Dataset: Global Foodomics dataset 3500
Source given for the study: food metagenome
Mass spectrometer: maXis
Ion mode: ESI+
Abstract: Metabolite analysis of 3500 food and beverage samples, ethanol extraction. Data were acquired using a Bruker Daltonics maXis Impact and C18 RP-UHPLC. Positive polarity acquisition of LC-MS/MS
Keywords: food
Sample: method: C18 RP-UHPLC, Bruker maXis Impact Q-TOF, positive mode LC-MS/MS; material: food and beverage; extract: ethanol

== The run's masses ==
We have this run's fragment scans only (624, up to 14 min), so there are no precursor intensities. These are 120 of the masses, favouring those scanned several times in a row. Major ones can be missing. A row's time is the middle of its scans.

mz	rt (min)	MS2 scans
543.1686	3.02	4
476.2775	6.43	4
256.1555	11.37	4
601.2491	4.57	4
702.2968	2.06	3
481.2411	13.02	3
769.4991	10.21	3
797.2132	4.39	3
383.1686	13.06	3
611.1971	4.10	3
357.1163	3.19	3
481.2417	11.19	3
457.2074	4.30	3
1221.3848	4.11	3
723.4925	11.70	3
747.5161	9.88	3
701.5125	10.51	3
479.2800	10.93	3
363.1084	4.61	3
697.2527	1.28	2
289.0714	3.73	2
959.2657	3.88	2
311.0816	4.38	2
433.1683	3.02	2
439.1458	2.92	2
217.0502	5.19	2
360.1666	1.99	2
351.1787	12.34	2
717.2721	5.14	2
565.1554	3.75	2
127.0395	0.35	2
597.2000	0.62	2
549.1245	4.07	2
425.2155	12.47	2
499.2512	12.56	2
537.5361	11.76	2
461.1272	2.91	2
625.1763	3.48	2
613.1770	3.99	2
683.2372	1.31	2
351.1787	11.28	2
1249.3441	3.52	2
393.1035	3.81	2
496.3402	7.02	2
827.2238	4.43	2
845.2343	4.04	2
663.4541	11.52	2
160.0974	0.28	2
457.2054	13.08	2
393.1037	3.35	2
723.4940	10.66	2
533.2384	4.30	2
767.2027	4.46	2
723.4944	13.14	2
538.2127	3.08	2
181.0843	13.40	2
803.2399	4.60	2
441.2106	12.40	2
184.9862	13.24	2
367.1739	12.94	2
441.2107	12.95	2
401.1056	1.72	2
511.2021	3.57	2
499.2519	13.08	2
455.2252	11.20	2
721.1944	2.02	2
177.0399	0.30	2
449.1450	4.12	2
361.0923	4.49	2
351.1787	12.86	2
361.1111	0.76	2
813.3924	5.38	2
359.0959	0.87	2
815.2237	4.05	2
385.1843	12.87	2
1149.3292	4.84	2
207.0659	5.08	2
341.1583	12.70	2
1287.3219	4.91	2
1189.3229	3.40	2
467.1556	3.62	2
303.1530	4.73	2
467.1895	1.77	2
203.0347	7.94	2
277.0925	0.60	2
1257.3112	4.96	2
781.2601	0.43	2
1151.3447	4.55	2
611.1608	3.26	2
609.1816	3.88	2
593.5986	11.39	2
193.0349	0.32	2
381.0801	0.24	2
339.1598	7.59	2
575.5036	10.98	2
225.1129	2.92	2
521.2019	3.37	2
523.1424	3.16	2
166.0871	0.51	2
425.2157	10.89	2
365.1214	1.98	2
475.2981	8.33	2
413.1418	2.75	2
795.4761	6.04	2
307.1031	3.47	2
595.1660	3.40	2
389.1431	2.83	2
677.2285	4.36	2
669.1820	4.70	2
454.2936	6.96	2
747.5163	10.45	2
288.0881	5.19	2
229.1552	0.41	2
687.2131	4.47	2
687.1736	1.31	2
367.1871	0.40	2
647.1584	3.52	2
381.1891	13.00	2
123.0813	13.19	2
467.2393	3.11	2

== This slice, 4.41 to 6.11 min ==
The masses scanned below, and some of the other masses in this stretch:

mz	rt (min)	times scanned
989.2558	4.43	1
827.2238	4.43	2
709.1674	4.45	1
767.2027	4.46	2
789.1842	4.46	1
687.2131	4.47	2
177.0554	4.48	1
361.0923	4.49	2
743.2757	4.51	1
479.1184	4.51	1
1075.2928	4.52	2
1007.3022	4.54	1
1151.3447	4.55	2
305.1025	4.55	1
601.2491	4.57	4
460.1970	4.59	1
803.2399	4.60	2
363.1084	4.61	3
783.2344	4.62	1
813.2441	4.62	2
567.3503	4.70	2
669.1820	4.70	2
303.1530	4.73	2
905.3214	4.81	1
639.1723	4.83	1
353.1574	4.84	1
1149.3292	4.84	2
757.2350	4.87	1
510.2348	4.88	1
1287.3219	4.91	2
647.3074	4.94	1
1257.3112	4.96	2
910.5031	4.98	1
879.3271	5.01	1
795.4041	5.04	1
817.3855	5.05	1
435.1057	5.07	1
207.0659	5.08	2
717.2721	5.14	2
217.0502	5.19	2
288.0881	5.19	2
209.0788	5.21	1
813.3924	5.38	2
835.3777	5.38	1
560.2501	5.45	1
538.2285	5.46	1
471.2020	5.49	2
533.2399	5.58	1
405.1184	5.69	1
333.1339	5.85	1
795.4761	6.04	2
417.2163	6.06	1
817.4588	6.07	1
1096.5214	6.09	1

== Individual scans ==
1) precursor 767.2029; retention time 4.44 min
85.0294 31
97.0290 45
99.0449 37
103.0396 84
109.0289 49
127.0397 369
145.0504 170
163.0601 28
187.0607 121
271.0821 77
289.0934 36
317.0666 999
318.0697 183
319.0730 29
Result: Composition C34H39O20+; not identified further. (p = 0.98).
Annotated peaks:
97.0290 = C5H5O2+
103.0396 = C4H7O3+
109.0289 = C6H5O2+
127.0397 = C6H7O3+
145.0504 = C6H9O4+
187.0607 = C8H11O5+
271.0821 = C12H15O7+
317.0666 = C16H13O7+

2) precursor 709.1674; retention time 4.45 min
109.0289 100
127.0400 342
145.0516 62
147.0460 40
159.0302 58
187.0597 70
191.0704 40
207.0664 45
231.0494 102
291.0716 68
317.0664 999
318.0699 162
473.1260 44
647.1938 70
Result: Ion C31H33O19+, likely [M+H]+ of C31H32O19; structure open. (p = 0.88). Likely class: Flavonoids.
Annotated peaks:
109.0289 = C6H5O2+
127.0400 = C6H7O3+
147.0460 = C9H7O2+
159.0302 = C6H7O5+
187.0597 = C8H11O5+
191.0704 = C11H11O3+
207.0664 = C11H11O4+
231.0494 = C9H11O7+
291.0716 = C11H15O9+
317.0664 = C16H13O7+

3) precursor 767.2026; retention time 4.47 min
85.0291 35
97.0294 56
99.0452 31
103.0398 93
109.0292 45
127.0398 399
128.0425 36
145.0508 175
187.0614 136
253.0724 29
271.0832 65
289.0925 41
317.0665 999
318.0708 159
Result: Composition C34H39O20+; not identified further. (p = 0.98).
Annotated peaks:
97.0294 = C5H5O2+
103.0398 = C4H7O3+
109.0292 = C6H5O2+
127.0398 = C6H7O3+
145.0508 = C6H9O4+
187.0614 = C8H11O5+
271.0832 = C12H15O7+
289.0925 = C12H17O8+
317.0665 = C16H13O7+

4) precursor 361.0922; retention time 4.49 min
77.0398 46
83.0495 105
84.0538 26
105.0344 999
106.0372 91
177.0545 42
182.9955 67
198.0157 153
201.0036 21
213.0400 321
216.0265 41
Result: Best ion formula, uncertain: C16H18NaO8+. Another ion of the same compound would help confirm this. (p = 0.90).
Annotated peaks:
77.0398 = C6H5+
83.0495 = C5H7O+
105.0344 = C7H5O+
177.0545 = C10H9O3+
213.0400 = C9H9O6+

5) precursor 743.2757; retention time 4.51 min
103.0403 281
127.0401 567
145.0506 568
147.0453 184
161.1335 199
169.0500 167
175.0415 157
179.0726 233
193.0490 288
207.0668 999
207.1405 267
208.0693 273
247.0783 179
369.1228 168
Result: Fragments with one fitting formula: 161.1335 C12H17+. Ranked ion formulas (unconfirmed): C29H47N2O20+ 0.11.

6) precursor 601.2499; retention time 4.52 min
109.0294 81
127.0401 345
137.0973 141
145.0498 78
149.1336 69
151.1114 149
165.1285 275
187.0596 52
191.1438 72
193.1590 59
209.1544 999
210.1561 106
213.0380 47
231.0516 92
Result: Composition C28H41O14+; not identified further. (p = 0.99).
Annotated peaks:
109.0294 = C6H5O2+
127.0401 = C6H7O3+
137.0973 = C9H13O+
145.0498 = C6H9O4+
149.1336 = C11H17+
151.1114 = C10H15O+
165.1285 = C11H17O+
187.0596 = C8H11O5+
191.1438 = C13H19O+
193.1590 = C13H21O+
209.1544 = C13H21O2+
231.0516 = C9H11O7+

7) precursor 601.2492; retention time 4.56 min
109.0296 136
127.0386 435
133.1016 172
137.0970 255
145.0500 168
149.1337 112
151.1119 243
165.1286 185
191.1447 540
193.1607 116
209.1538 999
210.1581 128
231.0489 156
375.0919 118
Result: Ion C28H41O14+, likely [M+H]+ of C28H40O14; structure open. (p = 0.92).
Possible structures for C28H40O14 [M+H]+ (probability):
11% CC1=CC(=O)CC(C)(C)C1C=CC(C)OC1OC(COC(=O)CC(=O)O)C(O)C(OC(=O)CC(C)(O)CC(=O)O)C1O (in silico)
89% not listed
Annotated peaks:
109.0296 = C6H5O2+
127.0386 = C6H7O3+
133.1016 = C10H13+
137.0970 = C9H13O+
145.0500 = C6H9O4+
149.1337 = C11H17+
151.1119 = C10H15O+
165.1286 = C11H17O+
191.1447 = C13H19O+
193.1607 = C13H21O+
209.1538 = C13H21O2+
375.0919 = C15H19O11+

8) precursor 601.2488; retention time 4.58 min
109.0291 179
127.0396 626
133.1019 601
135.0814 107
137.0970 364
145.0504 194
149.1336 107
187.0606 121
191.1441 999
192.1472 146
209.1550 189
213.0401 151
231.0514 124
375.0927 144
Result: Ion C28H41O14+, likely [M+H]+ of C28H40O14; structure open. (p = 0.95).
Possible structures for C28H40O14 [M+H]+ (probability):
19% CC1=CC(=O)CC(C)(C)C1C=CC(C)OC1OC(COC(=O)CC(=O)O)C(O)C(OC(=O)CC(C)(O)CC(=O)O)C1O (in silico)
81% not listed
Annotated peaks:
109.0291 = C6H5O2+
127.0396 = C6H7O3+
133.1019 = C10H13+
135.0814 = C9H11O+
137.0970 = C9H13O+
145.0504 = C6H9O4+
149.1336 = C11H17+
187.0606 = C8H11O5+
191.1441 = C13H19O+
209.1550 = C13H21O2+
213.0401 = C9H9O6+
231.0514 = C9H11O7+
375.0927 = C15H19O11+

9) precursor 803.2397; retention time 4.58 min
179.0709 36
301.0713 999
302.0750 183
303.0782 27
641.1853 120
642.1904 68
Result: Best ion formula, uncertain: C29H48NaO24+. Another ion of the same compound would help confirm this. (p = 0.58)

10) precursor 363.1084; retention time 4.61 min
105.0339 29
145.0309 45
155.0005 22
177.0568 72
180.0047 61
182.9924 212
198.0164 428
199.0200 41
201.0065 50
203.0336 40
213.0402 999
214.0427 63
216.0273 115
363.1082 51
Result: Ion C18H19O8+, likely [M+H]+ of C18H18O8; structure open. (p = 0.99). Likely class: Flavonoids.
Possible structures for C18H18O8 [M+H]+ (probability):
8% COc1cc(C2CC(=O)c3c(O)c(OC)c(O)c(OC)c3O2)ccc1O (in silico)
5% COc1ccc(O)cc1C1CC(=O)c2c(O)c(OC)c(O)c(OC)c2O1
4% COc1ccc(C2CC(=O)c3c(OC)c(O)c(OC)c(O)c3O2)cc1O
83% not listed
Annotated peaks:
177.0568 = C10H9O3+
213.0402 = C9H9O6+
363.1082 = precursor

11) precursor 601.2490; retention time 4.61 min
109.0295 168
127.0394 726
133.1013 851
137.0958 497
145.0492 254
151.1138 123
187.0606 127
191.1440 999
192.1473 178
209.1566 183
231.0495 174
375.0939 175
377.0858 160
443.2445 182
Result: Ion C28H41O14+, likely [M+H]+ of C28H40O14; structure open. (p = 0.93).
Possible structures for C28H40O14 [M+H]+ (probability):
19% CC1=CC(=O)CC(C)(C)C1C=CC(C)OC1OC(COC(=O)CC(=O)O)C(O)C(OC(=O)CC(C)(O)CC(=O)O)C1O (in silico)
81% not listed
Annotated peaks:
109.0295 = C6H5O2+
127.0394 = C6H7O3+
133.1013 = C10H13+
137.0958 = C9H13O+
145.0492 = C6H9O4+
187.0606 = C8H11O5+
191.1440 = C13H19O+
231.0495 = C9H11O7+
375.0939 = C15H19O11+
443.2445 = C26H35O6+

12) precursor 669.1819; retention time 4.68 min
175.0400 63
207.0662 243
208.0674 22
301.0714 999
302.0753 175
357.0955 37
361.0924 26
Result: Composition C33H33O15+; not identified further. (p = 0.99). Likely class: Flavonoids.
Annotated peaks:
175.0400 = C10H7O3+
207.0662 = C11H11O4+
301.0714 = C16H13O6+

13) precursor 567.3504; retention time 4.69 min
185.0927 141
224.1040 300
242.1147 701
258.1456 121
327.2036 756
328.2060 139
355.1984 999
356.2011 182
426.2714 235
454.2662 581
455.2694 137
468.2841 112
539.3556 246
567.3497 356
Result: Ion C27H47N6O7+, likely [M+H]+ of C27H46N6O7; structure open. (p = 1.00).
Possible structures for C27H46N6O7 [M+H]+ (probability):
9% Cyclo(glycylleucylvalylleucylprolylseryl), CC(C)CC1N=C(O)C(C(C)C)N=C(O)C(CC(C)C)N=C(O)CN=C(O)C(CO)N=C(O)C2CCCN2C1=O
6% CCC(C)C1NC(=O)CNC(=O)C(CO)NC(=O)C2CCCN2C(=O)C(C(C)CC)NC(=O)C(C(C)C)NC1=O (in silico)
85% not listed
Annotated peaks:
185.0927 = C8H13N2O3+
224.1040 = C10H14N3O3+
242.1147 = C10H16N3O4+
258.1456 = C11H20N3O4+
327.2036 = C15H27N4O4+
355.1984 = C16H27N4O5+
426.2714 = C20H36N5O5+
454.2662 = C21H36N5O6+
468.2841 = C22H38N5O6+
539.3556 = C26H47N6O6+
567.3497 = precursor

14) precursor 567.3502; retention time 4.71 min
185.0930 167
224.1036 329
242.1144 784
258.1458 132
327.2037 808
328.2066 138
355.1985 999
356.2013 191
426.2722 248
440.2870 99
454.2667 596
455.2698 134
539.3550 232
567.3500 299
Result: Ion C27H47N6O7+, likely [M+H]+ of C27H46N6O7; structure open. (p = 1.00). Likely class: Carboxylic acids and derivatives.
Possible structures for C27H46N6O7 [M+H]+ (probability):
9% Cyclo(glycylleucylvalylleucylprolylseryl), CC(C)CC1N=C(O)C(C(C)C)N=C(O)C(CC(C)C)N=C(O)CN=C(O)C(CO)N=C(O)C2CCCN2C1=O
6% CCC(C)C1NC(=O)CNC(=O)C(CO)NC(=O)C2CCCN2C(=O)C(C(C)CC)NC(=O)C(C(C)C)NC1=O (in silico)
85% not listed
Annotated peaks:
185.0930 = C8H13N2O3+
224.1036 = C10H14N3O3+
242.1144 = C10H16N3O4+
258.1458 = C11H20N3O4+
327.2037 = C15H27N4O4+
355.1985 = C16H27N4O5+
426.2722 = C20H36N5O5+
440.2870 = C21H38N5O5+
454.2667 = C21H36N5O6+
539.3550 = C26H47N6O6+
567.3500 = precursor

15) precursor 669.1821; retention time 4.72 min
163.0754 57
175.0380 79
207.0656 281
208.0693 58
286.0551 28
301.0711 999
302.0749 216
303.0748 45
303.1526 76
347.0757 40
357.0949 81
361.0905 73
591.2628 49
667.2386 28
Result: Ion C33H33O15+, likely [M+H]+ of C33H32O15; structure open. (p = 0.93). Likely class: Flavonoids.
Possible structures for C33H32O15 [M+H]+ (probability):
19% COc1cc(C=CC(=O)OCC2OC(Oc3cc4oc(-c5ccc(O)cc5)cc(=O)c4c(O)c3OC)C(O)C(O)C2O)cc(OC)c1O
8% COc1cc(-c2cc(=O)c3c(O)cc(OC4OC(COC(=O)C=Cc5cc(OC)c(O)c(OC)c5)C(O)C(O)C4O)cc3o2)ccc1O (in silico)
73% not listed
Annotated peaks:
163.0754 = C10H11O2+
207.0656 = C11H11O4+
301.0711 = C16H13O6+
347.0757 = C17H15O8+
361.0905 = C18H17O8+

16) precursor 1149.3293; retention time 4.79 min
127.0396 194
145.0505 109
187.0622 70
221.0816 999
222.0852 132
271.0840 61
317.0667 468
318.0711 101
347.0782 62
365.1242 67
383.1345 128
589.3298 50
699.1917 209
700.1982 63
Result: Best ion formula, uncertain: C52H58N2NaO26+. Another ion of the same compound would help confirm this. (p = 0.77).
Annotated peaks:
127.0396 = C6H7O3+
145.0505 = C6H9O4+
187.0622 = C8H11O5+
221.0816 = C12H13O4+

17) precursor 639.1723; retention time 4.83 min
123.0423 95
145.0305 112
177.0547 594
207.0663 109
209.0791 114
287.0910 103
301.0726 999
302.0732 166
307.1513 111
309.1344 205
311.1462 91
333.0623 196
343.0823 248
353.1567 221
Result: Ion C32H31O14+, likely [M+H]+ of C32H30O14; structure open. (p = 0.91).
Possible structures for C32H30O14 [M+H]+ (probability):
14% COc1cc(C=CC(=O)OCC2OC(Oc3cc4oc(-c5ccc(O)cc5)cc(=O)c4c(O)c3OC)C(O)C(O)C2O)ccc1O
5% COc1cc(C=CC(=O)OCC2OC(Oc3cc(O)c4c(=O)cc(-c5ccc(O)c(OC)c5)oc4c3)C(O)C(O)C2O)ccc1O (in silico)
81% not listed
Annotated peaks:
177.0547 = C10H9O3+
207.0663 = C11H11O4+
287.0910 = C16H15O5+
301.0726 = C16H13O6+
307.1513 = C24H19+
309.1344 = C16H21O6+
311.1462 = C23H19O+
333.0623 = C16H13O8+
343.0823 = C18H15O7+
353.1567 = C25H21O2+

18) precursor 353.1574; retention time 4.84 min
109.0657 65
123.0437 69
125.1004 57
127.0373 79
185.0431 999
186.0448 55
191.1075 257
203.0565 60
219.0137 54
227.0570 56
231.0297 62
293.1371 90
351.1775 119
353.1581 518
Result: Ion C16H26NaO7+, likely [M+Na]+ of C16H26O7; structure open. (p = 0.91).
Annotated peaks:
109.0657 = C7H9O+
123.0437 = C7H7O2+
127.0373 = C4H8NaO3+
185.0431 = C6H10NaO5+
191.1075 = C12H15O2+
203.0565 = C8H11O6+
227.0570 = C10H11O6+
293.1371 = C14H22NaO5+
353.1581 = precursor

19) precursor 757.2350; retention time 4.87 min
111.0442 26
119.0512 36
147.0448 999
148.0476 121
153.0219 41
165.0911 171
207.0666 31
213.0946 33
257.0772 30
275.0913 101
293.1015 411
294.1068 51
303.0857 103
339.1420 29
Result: Composition C37H41O17+; not identified further. (p = 0.96). Likely class: Flavonoids.
Annotated peaks:
147.0448 = C9H7O2+
165.0911 = C10H13O2+
275.0913 = C15H15O5+
293.1015 = C15H17O6+
303.0857 = C16H15O6+

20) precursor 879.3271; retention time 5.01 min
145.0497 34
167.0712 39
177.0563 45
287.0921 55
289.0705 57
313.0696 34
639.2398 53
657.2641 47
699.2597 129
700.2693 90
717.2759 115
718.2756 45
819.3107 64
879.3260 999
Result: Best ion formula, uncertain: C40H56NaO20+. (p = 0.54).
Annotated peaks:
145.0497 = C6H9O4+
167.0712 = C9H11O3+
177.0563 = C10H9O3+
699.2597 = C34H44NaO14+
717.2759 = C34H46NaO15+
879.3260 = precursor

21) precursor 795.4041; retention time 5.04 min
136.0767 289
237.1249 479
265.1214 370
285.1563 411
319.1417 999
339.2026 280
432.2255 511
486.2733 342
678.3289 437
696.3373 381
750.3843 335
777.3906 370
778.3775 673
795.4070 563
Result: Ion C39H55N8O10+, likely [M+H]+ of C39H54N8O10; structure open. (p = 0.95). Likely class: Carboxylic acids and derivatives.
Annotated peaks:
136.0767 = C8H10NO+
237.1249 = C12H17N2O3+
696.3373 = C34H46N7O9+
750.3843 = C38H52N7O9+
777.3906 = C39H53N8O9+
778.3775 = C39H52N7O10+
795.4070 = precursor

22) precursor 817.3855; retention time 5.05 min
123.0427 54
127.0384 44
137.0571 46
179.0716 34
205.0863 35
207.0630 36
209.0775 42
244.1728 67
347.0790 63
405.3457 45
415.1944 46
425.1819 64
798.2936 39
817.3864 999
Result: Elutes with scan 21, and the two masses fit one molecule, C39H54N8O10, as [M+H]+ there and [M+Na]+ here. The ion is then C39H54N8NaO10+.
Annotated peaks:
179.0716 = C10H11O3+
205.0863 = C12H13O3+
817.3864 = precursor

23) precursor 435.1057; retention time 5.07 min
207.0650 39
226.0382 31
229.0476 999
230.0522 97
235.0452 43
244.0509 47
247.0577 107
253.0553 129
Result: Composition C22H20NaO8+; not identified further. (p = 0.99).
Annotated peaks:
229.0476 = C11H10NaO4+
247.0577 = C11H12NaO5+

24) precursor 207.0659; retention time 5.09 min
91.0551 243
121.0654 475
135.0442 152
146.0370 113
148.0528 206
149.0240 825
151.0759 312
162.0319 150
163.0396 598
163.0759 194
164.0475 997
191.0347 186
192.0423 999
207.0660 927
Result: [M+H]+, C11H10O4, o1c(=O)ccc2c(OC)cc(OC)cc12, Citropten [level 2]. Compound class: Coumarins and derivatives.
Annotated peaks:
121.0654 = C8H9O+
135.0442 = C8H7O2+
149.0240 = C8H5O3+
151.0759 = C9H11O2+
163.0396 = C9H7O3+
163.0759 = C10H11O2+
191.0347 = C10H7O4+
207.0660 = precursor

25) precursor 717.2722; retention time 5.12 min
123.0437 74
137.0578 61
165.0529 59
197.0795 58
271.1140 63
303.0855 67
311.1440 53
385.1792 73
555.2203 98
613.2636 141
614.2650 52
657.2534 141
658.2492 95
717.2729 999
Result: Best ion formula, uncertain: C34H46NaO15+. (p = 0.53).
Possible structures for C34H46O15 [M+Na]+ (probability):
16% Nomilin glucoside, CC(=O)OC1CC(=O)OC(C)(C)C2CC(=O)C3(C)C(CCC(C)(C(OC4OC(CO)C(O)C(O)C4O)c4ccoc4)C34OC4C(=O)O)C12C
84% not listed
Annotated peaks:
123.0437 = C7H7O2+
137.0578 = C6H10NaO2+
165.0529 = C7H10NaO3+
197.0795 = C8H14NaO4+
271.1140 = C20H15O+
555.2203 = C28H36NaO10+
657.2534 = C32H42NaO13+
717.2729 = precursor

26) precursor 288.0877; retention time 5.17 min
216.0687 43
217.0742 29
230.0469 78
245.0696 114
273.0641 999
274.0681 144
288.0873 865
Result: Ion C15H14NO5+, likely [M+H]+ of C15H13NO5; structure open. (p = 0.99).
Annotated peaks:
230.0469 = C12H8NO4+
288.0873 = precursor

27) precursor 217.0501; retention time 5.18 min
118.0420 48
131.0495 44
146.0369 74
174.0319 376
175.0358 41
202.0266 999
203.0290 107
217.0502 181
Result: [M+H]+ of C12H8O4; probably Bergapten, COc1c2ccoc2cc2oc(=O)ccc12 or a near isomer. (p = 0.75). Likely class: Coumarins and derivatives.
Possible structures for C12H8O4 [M+H]+ (probability):
46% Bergapten, COc1c2ccoc2cc2oc(=O)ccc12
6% methoxsalen, COc1c2occc2cc2ccc(=O)oc12
6% 4-methoxyfuro[2,3-f]chromen-7-one, COc1cc2oc(=O)ccc2c2occc12
42% not listed
Annotated peaks:
131.0495 = C9H7O+
217.0502 = precursor

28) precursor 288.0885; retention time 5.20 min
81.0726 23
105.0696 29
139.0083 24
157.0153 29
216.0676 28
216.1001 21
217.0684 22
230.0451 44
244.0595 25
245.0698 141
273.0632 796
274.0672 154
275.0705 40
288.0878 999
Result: Ion C15H14NO5+, likely [M+H]+ of C15H13NO5; structure open. (p = 0.97).
Annotated peaks:
230.0451 = C12H8NO4+
288.0878 = precursor

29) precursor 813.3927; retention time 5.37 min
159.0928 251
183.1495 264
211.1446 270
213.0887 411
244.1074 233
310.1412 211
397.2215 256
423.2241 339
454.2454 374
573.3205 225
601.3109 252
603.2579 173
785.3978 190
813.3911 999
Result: Neutral losses: CO to 785.3978.

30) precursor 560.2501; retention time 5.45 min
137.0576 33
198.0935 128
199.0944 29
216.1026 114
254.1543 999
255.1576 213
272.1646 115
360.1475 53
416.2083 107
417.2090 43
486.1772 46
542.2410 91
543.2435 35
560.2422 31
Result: Ranked ion formulas (unconfirmed): C27H39NNaO10+ 0.27.

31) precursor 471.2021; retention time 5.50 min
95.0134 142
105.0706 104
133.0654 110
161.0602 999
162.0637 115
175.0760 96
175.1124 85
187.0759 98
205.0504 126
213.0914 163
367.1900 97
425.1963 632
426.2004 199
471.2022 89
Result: Level 3: C26H30O8 | [M+H]+ | Limonin or isomer | CC1(C)OC2CC(=O)OCC23C1CC(=O)C1(C)C3CCC2(C)C(c3ccoc3)OC(=O)C3OC321. Class: Lipids and lipid-like molecules / Prenol lipids.
Annotated peaks:
95.0134 = C5H3O2+
105.0706 = C8H9+
133.0654 = C9H9O+
161.0602 = C10H9O2+
175.0760 = C11H11O2+
187.0759 = C12H11O2+
205.0504 = C11H9O4+
213.0914 = C14H13O2+
367.1900 = C23H27O4+
425.1963 = C25H29O6+
471.2022 = precursor

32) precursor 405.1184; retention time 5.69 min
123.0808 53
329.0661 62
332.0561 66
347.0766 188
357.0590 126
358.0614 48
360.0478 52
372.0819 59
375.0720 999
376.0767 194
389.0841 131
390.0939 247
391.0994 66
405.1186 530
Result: Ion C20H21O9+, likely [M+H]+ of C20H20O9; structure open. (p = 0.97). Likely class: Flavonoids.
Annotated peaks:
123.0808 = C8H11O+
329.0661 = C17H13O7+
347.0766 = C17H15O8+
375.0720 = C18H15O9+
405.1186 = precursor

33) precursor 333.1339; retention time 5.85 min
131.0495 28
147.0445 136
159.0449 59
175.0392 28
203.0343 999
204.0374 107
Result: Ion C18H21O6+, likely [M+H]+ of C18H20O6; structure open. (p = 0.99). Likely class: Coumarins and derivatives.
Annotated peaks:
147.0445 = C9H7O2+
159.0449 = C10H7O2+
203.0343 = C11H7O4+

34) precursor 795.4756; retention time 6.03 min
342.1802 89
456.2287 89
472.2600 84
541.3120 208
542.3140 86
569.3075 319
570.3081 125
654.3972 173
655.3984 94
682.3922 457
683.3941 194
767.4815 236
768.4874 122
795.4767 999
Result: Ion C41H63N8O8+, likely [M+H]+ of C41H62N8O8; structure open. (p = 0.99).
Possible structures for C41H62N8O8 [M+H]+ (probability):
20% CC(C)CC1N=C(O)C(CC(C)C)N=C(O)C(CC(C)C)N=C(O)CN=C(O)CN=C(O)C(Cc2ccccc2)N=C(O)C2CCCN2C(=O)C2CCCN2C1=O
5% CCC(C)C1N=C(O)C(CC(C)C)N=C(O)C(CC(C)C)N=C(O)CN=C(O)CN=C(O)C(Cc2ccccc2)N=C(O)C2CCCN2C(=O)C2CCCN2C1=O (in silico)
5% CCC(C)C1N=C(O)C(CC(C)C)N=C(O)CN=C(O)CN=C(O)C(Cc2ccccc2)N=C(O)C2CCCN2C(=O)C2CCCN2C(=O)C(CC(C)C)N=C1O (in silico)
3% CCC(C)C1N=C(O)CN=C(O)CN=C(O)C(Cc2ccccc2)N=C(O)C2CCCN2C(=O)C2CCCN2C(=O)C(CC(C)C)N=C(O)C(CC(C)C)N=C1O (in silico)
67% not listed
Annotated peaks:
682.3922 = C35H52N7O7+
767.4815 = C40H63N8O7+
795.4767 = precursor

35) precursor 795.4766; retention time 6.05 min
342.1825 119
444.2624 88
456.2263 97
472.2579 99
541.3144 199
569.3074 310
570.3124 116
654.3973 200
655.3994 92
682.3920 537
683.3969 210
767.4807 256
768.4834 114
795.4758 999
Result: Ion C41H63N8O8+, likely [M+H]+ of C41H62N8O8; structure open. (p = 0.99). Likely class: Carboxylic acids and derivatives.
Possible structures for C41H62N8O8 [M+H]+ (probability):
20% CC(C)CC1N=C(O)C(CC(C)C)N=C(O)C(CC(C)C)N=C(O)CN=C(O)CN=C(O)C(Cc2ccccc2)N=C(O)C2CCCN2C(=O)C2CCCN2C1=O
5% CCC(C)C1N=C(O)C(CC(C)C)N=C(O)C(CC(C)C)N=C(O)CN=C(O)CN=C(O)C(Cc2ccccc2)N=C(O)C2CCCN2C(=O)C2CCCN2C1=O (in silico)
5% CCC(C)C1N=C(O)C(CC(C)C)N=C(O)CN=C(O)CN=C(O)C(Cc2ccccc2)N=C(O)C2CCCN2C(=O)C2CCCN2C(=O)C(CC(C)C)N=C1O (in silico)
3% CCC(C)C1N=C(O)CN=C(O)CN=C(O)C(Cc2ccccc2)N=C(O)C2CCCN2C(=O)C2CCCN2C(=O)C(CC(C)C)N=C(O)C(CC(C)C)N=C1O (in silico)
67% not listed
Annotated peaks:
342.1825 = C19H24N3O3+
456.2263 = C23H30N5O5+
682.3920 = C35H52N7O7+
767.4807 = C40H63N8O7+
795.4758 = precursor

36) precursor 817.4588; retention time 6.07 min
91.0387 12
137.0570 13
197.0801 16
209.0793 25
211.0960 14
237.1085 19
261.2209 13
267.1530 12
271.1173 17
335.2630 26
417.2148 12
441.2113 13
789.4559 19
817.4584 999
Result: Appears at about the same time as scan 34, and together they fit one molecule, C41H62N8O8, as [M+H]+ there and [M+Na]+ here. The ion is then C41H62N8NaO8+.
Annotated peaks:
91.0387 = C3H7O3+
817.4584 = precursor

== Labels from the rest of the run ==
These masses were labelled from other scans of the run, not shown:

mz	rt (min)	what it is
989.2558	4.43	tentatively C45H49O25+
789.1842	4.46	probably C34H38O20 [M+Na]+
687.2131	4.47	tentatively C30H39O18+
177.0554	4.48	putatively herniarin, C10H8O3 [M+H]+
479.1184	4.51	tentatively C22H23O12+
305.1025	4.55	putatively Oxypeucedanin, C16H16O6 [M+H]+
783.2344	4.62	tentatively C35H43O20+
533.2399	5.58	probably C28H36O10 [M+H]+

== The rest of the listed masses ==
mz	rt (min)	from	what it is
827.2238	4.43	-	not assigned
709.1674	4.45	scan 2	probably C31H32O19 [M+H]+
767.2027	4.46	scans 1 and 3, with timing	probably [M+H]+ of the molecule that gives 789.1842 (C34H38O20)
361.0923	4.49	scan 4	tentatively C16H18NaO8+
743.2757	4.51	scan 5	not assigned
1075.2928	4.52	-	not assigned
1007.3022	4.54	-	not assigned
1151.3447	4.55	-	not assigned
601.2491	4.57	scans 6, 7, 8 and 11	probably C28H40O14 [M+H]+
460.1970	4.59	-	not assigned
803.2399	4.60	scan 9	tentatively C29H48NaO24+
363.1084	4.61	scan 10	probably C18H18O8 [M+H]+
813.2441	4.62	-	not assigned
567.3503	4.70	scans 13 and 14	probably C27H46N6O7 [M+H]+
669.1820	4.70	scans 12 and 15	probably C33H32O15 [M+H]+
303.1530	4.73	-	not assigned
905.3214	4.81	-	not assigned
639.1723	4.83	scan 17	probably C32H30O14 [M+H]+
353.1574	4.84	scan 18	probably C16H26O7 [M+Na]+
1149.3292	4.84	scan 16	tentatively C52H58N2NaO26+
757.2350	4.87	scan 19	C37H41O17+
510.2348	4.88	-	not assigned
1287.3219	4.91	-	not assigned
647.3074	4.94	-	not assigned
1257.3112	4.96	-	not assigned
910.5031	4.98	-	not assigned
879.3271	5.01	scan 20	tentatively C40H56NaO20+
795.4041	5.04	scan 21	probably C39H54N8O10 [M+H]+
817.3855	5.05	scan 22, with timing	probably [M+Na]+ of the molecule that gives 795.4041 (C39H54N8O10)
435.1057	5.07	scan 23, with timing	probably [2M+Na]+ of the molecule that gives 207.0659 (putatively Citropten)
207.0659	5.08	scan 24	putatively Citropten, C11H10O4 [M+H]+
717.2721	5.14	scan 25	tentatively C34H46NaO15+
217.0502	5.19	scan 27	likely Bergapten or an isomer, C12H8O4 [M+H]+
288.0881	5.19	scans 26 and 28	probably C15H13NO5 [M+H]+
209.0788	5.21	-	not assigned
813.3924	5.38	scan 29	not assigned
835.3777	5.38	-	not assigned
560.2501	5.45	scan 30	not assigned
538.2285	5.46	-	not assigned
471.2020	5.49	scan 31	tentatively Limonin or an isomer, C26H30O8 [M+H]+
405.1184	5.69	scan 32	probably C20H20O9 [M+H]+
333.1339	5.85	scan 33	probably C18H20O6 [M+H]+
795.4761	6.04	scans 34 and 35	probably C41H62N8O8 [M+H]+
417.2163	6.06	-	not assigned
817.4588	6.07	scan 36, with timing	probably [M+Na]+ of the molecule that gives 795.4761 (C41H62N8O8)
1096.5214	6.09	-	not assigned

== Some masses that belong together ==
- At 4.46 min, 2 masses probably come from one molecule, C34H38O20: 789.1842 [M+Na]+ and 767.2027 [M+H]+.
- At 5.04 min, 2 masses probably come from one molecule, C39H54N8O10: 795.4041 [M+H]+ and 817.3855 [M+Na]+.
- At 5.08 min, 2 masses probably come from one molecule, putatively Citropten (C11H10O4): 207.0659 [M+H]+ and 435.1057 [2M+Na]+.
- At 6.04 min, 2 masses probably come from one molecule, C41H62N8O8: 795.4761 [M+H]+ and 817.4588 [M+Na]+.